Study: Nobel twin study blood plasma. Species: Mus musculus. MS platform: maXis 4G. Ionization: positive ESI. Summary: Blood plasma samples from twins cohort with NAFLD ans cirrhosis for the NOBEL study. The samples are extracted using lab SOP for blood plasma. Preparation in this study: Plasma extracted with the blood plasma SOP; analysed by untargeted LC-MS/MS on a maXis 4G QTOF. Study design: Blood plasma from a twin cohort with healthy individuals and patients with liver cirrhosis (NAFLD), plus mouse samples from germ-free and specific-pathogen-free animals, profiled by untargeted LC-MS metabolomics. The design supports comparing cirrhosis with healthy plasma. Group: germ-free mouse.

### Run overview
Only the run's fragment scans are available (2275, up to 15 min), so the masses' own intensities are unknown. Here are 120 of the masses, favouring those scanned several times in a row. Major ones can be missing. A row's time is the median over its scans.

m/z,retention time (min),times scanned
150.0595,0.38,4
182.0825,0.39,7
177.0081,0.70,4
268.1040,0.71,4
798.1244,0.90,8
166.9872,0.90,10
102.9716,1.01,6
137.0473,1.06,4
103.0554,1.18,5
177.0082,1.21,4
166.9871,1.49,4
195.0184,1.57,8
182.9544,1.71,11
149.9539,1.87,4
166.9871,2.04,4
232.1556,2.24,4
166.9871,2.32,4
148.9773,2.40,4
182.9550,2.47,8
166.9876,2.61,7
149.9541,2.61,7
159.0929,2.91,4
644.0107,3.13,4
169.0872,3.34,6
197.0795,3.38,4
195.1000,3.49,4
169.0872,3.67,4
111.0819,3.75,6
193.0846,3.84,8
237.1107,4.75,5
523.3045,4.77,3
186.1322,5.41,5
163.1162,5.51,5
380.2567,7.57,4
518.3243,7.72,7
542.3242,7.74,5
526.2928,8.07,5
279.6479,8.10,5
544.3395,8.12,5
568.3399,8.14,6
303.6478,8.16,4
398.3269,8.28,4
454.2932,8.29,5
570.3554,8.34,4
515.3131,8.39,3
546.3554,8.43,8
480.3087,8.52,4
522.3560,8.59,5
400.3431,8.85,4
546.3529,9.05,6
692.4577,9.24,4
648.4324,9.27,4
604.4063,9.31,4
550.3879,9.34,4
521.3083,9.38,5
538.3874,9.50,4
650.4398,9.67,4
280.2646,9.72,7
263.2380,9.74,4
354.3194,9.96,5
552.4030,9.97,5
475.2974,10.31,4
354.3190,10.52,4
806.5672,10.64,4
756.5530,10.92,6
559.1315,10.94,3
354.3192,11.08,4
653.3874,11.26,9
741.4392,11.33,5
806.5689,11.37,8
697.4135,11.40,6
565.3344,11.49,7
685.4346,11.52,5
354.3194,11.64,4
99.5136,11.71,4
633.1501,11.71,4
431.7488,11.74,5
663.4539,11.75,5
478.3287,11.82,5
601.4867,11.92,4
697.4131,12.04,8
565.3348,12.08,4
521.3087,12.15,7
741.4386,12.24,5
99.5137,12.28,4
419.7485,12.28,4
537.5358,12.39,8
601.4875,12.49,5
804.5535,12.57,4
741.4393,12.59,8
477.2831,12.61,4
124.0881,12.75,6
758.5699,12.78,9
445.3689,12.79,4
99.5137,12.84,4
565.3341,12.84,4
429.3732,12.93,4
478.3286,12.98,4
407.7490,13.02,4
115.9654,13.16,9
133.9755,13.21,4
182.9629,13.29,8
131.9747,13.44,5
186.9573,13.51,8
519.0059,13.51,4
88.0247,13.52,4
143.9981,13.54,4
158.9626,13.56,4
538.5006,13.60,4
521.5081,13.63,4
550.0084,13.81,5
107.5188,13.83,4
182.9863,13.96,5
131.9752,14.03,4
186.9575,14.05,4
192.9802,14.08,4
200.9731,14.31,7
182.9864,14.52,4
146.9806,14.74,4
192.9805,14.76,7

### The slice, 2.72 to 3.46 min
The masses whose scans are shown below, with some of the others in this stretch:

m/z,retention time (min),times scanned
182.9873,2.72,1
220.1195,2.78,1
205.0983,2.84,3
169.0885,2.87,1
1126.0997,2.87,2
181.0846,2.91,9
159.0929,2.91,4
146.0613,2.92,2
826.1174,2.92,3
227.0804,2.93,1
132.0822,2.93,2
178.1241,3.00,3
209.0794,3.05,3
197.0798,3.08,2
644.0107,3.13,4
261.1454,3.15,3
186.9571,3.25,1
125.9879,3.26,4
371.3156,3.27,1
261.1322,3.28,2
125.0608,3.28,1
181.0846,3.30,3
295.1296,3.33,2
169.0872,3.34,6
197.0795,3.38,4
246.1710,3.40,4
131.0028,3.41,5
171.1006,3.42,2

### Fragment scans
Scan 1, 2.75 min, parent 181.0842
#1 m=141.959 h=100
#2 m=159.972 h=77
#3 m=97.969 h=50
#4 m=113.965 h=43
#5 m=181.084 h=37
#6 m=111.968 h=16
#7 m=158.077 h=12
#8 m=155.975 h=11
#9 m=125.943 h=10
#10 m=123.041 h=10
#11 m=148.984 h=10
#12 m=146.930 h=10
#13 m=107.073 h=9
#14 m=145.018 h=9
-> Likely inorganic or metal-containing ion.

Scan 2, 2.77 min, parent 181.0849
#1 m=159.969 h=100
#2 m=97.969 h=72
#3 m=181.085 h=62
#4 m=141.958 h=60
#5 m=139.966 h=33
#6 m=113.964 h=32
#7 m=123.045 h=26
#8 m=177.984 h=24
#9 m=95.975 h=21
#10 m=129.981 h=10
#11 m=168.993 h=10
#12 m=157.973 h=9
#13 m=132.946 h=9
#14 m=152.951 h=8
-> Likely inorganic or metal-containing ion.

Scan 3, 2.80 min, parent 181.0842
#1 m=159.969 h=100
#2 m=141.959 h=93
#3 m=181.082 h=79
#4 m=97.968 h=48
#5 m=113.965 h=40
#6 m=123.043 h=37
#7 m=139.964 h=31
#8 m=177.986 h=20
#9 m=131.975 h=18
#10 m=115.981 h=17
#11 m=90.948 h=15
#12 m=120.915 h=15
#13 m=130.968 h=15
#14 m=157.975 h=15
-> Likely inorganic or metal-containing ion.

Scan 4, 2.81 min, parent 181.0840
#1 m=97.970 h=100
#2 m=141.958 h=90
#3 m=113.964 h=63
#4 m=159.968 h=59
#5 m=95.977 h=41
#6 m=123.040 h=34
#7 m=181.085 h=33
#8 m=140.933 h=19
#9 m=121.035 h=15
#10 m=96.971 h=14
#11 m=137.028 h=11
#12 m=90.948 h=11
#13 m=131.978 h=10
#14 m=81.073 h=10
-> Likely inorganic or metal-containing ion.

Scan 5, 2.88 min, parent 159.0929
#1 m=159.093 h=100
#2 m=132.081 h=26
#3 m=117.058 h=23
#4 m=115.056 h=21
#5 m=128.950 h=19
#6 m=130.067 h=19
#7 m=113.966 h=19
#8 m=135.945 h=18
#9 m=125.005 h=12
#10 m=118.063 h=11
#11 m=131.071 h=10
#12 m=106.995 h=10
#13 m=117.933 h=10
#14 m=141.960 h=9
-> No annotation.

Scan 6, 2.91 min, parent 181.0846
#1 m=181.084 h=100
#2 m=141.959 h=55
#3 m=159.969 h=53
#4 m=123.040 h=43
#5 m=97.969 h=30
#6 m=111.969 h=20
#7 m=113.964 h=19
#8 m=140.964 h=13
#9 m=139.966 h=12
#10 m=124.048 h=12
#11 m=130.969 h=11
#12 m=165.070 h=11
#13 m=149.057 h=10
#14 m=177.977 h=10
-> Likely inorganic or metal-containing ion. This scan alone may not settle the call.

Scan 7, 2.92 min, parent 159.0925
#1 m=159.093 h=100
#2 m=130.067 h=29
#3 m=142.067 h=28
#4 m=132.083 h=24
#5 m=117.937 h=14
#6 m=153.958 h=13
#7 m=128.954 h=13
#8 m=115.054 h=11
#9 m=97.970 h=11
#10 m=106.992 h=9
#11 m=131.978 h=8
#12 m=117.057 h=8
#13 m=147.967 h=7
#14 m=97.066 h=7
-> The ion is C10H11N2+. This scan alone may not settle the call.

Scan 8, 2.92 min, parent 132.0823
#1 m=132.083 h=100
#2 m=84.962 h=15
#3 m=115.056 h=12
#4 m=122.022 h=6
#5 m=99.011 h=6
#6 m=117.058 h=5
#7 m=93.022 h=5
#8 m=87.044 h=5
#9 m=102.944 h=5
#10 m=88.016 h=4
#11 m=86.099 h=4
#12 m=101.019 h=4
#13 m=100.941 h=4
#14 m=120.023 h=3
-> Precursor loses NH3 to 115.056.

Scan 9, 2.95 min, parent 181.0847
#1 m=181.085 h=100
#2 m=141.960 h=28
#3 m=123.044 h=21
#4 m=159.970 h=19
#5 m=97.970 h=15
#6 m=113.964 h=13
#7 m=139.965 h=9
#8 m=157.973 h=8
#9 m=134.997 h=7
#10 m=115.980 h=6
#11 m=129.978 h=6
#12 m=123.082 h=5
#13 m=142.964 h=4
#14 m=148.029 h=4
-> Likely inorganic or metal-containing ion. This scan alone may not settle the call.

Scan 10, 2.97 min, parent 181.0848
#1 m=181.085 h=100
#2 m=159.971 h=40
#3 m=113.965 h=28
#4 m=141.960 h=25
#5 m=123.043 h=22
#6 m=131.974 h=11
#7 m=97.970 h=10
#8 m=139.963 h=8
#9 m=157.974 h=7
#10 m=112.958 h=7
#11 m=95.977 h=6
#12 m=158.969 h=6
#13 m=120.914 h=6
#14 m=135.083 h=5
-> Likely inorganic or metal-containing ion.

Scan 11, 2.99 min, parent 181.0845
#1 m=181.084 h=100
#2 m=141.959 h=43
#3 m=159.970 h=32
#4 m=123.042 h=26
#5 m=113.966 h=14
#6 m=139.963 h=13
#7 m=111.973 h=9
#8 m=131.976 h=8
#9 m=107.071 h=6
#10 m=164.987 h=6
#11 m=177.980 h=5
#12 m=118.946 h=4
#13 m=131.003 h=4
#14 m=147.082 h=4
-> Likely inorganic or metal-containing ion. This scan alone may not settle the call.

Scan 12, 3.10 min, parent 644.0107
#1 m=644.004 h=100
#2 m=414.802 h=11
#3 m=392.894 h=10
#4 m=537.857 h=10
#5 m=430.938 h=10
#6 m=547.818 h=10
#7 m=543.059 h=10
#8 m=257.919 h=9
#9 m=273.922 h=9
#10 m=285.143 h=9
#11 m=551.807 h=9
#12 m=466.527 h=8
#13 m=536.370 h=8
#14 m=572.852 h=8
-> Likely inorganic or metal-containing ion.

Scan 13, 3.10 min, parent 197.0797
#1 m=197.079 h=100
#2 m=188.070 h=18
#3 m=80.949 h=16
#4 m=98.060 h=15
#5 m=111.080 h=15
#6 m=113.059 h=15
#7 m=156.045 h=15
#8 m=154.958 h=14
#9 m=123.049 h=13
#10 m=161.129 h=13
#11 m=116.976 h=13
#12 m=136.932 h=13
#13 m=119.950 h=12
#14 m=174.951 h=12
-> Precursor loses C3H2O3 to 111.080.

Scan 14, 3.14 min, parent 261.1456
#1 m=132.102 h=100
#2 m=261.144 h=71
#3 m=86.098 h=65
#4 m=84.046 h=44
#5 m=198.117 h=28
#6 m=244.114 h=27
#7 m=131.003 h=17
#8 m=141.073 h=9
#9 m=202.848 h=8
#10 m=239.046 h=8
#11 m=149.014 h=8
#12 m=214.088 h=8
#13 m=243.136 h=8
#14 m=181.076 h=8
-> [M+H]+ of C11H20N2O5; a weak lead is gamma-Glutamylleucine, CC(C)CC(NC(=O)CCC(N)C(=O)O)C(=O)O or something close to it.

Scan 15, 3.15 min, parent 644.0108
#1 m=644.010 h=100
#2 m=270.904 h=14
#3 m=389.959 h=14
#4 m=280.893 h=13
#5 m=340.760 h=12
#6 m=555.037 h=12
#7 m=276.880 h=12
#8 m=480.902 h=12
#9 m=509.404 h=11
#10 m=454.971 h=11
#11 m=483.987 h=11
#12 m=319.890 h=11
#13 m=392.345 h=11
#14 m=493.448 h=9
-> Likely inorganic or metal-containing ion.

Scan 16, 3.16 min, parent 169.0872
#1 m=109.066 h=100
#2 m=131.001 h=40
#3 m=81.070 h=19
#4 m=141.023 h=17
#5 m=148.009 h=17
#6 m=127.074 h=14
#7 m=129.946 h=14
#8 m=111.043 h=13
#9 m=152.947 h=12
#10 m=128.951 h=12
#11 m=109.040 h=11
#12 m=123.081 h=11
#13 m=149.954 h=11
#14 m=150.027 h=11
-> Precursor loses CH2O2 to 123.081, C2H4O2 to 109.066.

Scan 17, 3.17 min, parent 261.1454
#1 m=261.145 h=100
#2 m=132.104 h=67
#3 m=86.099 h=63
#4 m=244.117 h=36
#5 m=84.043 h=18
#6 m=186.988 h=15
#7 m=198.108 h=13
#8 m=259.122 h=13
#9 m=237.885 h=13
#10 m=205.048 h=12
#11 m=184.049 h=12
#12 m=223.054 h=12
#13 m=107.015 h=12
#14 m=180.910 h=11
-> Tentative composition C11H21N2O5+. Some main peaks are unassigned, so the spectrum may be mixed.

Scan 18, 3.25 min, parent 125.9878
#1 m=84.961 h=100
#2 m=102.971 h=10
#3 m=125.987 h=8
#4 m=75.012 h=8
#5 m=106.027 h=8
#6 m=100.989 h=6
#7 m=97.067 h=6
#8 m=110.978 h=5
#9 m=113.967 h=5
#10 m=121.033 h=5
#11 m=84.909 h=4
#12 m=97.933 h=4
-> Likely inorganic or metal-containing ion.

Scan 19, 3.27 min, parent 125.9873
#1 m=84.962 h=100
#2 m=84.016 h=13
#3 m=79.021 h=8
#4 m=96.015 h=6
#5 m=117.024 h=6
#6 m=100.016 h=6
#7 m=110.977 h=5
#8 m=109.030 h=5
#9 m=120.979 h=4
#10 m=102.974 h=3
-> Likely inorganic or metal-containing ion.

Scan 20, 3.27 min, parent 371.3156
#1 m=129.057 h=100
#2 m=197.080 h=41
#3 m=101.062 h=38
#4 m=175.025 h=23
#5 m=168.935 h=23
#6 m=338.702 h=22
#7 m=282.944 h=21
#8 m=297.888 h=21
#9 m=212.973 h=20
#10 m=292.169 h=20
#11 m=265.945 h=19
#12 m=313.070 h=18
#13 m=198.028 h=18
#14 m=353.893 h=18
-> Tentative composition C22H43O4+. This scan alone may not settle the call. Some main peaks are unassigned, so the spectrum may be mixed.

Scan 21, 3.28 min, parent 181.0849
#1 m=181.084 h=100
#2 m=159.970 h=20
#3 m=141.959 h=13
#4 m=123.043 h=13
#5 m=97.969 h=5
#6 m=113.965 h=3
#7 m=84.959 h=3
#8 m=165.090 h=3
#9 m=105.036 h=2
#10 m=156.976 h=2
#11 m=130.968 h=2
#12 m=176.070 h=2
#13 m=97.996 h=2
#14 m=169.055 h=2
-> Tentative composition C10H13O3+. This scan alone may not settle the call.

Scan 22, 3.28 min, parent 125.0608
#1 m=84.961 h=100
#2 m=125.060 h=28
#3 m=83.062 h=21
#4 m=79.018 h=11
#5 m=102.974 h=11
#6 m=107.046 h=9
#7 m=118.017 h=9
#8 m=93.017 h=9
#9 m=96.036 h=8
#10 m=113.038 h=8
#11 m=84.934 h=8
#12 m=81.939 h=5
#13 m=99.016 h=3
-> Precursor loses C2H6O to 79.018.

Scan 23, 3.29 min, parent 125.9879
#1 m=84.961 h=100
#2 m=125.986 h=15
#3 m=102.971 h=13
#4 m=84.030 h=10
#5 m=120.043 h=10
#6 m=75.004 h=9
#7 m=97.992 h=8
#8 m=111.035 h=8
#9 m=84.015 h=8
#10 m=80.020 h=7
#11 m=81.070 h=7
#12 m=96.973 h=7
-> Tentative composition C3H6Cl2N+. This scan alone may not settle the call.
Annotated peaks: 84.961 CH3Cl2+ (C2H3N lost) | 125.986 C3H6Cl2N+ precursor

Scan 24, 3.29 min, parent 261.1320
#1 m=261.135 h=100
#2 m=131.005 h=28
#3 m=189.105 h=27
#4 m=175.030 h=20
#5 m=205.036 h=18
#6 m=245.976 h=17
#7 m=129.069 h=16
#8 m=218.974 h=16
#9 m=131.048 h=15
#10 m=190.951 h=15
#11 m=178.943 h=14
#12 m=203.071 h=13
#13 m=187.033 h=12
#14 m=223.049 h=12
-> Not annotated.

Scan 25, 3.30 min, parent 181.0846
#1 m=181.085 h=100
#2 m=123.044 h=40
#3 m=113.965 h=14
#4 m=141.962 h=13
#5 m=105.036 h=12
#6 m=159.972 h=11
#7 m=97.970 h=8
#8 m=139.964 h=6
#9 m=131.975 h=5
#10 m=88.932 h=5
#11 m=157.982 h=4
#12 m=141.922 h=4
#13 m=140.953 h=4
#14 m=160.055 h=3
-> Likely inorganic or metal-containing ion. This scan alone may not settle the call.

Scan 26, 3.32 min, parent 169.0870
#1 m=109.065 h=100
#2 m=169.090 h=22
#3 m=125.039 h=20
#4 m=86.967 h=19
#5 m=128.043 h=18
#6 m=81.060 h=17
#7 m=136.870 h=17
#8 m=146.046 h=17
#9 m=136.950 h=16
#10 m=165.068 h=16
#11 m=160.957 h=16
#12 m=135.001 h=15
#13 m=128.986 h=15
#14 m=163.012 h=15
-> The ion is C9H13O3+. This scan alone may not settle the call. Some main peaks are unassigned, so the spectrum may be mixed.

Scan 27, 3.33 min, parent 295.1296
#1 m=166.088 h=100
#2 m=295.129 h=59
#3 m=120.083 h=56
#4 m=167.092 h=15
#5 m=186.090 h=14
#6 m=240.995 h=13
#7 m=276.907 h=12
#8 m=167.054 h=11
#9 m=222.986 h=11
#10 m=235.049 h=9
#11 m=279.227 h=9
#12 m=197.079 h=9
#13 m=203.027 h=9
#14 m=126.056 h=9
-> The ion is C14H19N2O5+.

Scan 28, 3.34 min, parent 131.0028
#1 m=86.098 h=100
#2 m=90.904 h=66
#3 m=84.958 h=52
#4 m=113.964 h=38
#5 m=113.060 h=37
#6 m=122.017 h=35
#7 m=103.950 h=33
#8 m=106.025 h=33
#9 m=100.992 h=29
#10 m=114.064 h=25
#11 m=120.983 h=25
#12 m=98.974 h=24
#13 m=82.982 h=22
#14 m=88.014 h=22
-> Precursor loses CH2O to 100.992.

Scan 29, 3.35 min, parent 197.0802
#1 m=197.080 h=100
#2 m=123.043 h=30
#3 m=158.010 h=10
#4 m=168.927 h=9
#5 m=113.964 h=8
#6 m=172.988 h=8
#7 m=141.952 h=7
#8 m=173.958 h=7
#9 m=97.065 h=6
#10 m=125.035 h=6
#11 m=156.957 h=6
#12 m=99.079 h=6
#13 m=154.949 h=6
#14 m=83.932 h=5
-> Tentative composition C10H13O4+. This ion alone may not settle the call.

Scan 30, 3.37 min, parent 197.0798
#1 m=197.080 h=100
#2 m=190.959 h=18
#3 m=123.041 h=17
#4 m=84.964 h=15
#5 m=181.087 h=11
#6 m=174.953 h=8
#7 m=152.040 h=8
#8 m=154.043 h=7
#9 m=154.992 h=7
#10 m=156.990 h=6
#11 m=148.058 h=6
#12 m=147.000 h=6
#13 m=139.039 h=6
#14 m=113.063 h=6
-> No annotation.

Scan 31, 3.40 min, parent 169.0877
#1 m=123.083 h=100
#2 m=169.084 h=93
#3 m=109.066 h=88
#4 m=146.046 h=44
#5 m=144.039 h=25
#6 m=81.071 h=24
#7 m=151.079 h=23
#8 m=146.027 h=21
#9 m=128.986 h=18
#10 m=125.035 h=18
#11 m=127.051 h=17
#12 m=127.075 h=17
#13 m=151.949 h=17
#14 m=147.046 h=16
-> Precursor loses CH2O2 to 123.083, C2H4O2 to 109.066.

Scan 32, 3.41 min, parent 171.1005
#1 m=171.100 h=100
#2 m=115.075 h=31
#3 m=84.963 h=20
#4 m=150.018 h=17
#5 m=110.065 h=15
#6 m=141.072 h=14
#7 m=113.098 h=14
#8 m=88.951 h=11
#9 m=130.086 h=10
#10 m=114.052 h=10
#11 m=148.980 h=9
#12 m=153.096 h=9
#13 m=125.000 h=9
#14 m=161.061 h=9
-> Tentative composition C9H15O3+. This scan alone may not settle the call.

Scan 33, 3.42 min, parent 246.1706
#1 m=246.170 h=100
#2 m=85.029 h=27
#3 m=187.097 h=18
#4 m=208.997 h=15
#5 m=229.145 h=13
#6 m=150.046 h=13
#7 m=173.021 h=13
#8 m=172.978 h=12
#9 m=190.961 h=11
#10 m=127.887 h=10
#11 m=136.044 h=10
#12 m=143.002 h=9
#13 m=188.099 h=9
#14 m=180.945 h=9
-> Tentative composition C12H24NO4+.

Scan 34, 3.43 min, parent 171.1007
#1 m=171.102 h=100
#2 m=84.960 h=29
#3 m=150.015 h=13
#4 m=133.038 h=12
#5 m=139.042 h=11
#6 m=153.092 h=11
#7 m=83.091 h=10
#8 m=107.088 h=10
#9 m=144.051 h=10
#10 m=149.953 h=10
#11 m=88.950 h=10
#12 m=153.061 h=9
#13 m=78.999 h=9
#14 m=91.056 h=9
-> Tentative composition C9H15O3+. This scan alone may not settle the call.

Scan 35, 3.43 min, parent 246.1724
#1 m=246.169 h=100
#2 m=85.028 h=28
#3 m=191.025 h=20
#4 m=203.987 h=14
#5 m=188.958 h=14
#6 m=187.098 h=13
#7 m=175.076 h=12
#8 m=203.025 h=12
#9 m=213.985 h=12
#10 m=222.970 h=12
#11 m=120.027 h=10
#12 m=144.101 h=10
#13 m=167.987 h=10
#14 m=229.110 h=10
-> Precursor loses C3H9N to 187.098.

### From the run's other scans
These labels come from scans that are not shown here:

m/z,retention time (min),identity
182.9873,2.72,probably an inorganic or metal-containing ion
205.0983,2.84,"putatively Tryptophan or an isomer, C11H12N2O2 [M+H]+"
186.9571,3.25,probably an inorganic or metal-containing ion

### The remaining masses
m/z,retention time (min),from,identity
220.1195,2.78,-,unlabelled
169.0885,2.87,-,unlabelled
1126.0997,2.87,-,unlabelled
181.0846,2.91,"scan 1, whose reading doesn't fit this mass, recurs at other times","unlabelled (perhaps background, or a peak's tail)"
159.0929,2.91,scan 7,probably C10H11N2+
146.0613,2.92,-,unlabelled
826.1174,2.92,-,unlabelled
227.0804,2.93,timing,probably [M+Na]+ of the molecule that gives 205.0983 (putatively Tryptophan or an isomer)
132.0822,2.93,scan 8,unlabelled
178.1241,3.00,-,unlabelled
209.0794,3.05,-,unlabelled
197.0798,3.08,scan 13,unlabelled
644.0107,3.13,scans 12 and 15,probably an inorganic or metal-containing ion
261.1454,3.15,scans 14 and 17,"tentatively gamma-Glutamylleucine or an isomer, C11H20N2O5 [M+H]+"
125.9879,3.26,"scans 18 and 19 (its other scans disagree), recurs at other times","probably an inorganic or metal-containing ion (perhaps background, or a peak's tail)"
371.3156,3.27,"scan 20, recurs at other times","tentatively C22H43O4+ (the spectrum may be mixed) (perhaps background, or a peak's tail)"
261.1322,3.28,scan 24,unlabelled
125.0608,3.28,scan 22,unlabelled
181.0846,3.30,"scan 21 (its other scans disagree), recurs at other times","tentatively C10H13O3+ (perhaps background, or a peak's tail)"
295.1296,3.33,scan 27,probably C14H19N2O5+
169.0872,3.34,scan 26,probably C9H13O3+ (the spectrum may be mixed)
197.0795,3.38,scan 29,tentatively C10H13O4+
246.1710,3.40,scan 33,tentatively C12H24NO4+
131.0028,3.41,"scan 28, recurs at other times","unlabelled (perhaps background, or a peak's tail)"
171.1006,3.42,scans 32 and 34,tentatively C9H15O3+

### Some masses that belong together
- At 2.84 min, 2 masses probably come from one molecule, putatively Tryptophan or an isomer (C11H12N2O2): 205.0983 [M+H]+ and 227.0804 [M+Na]+.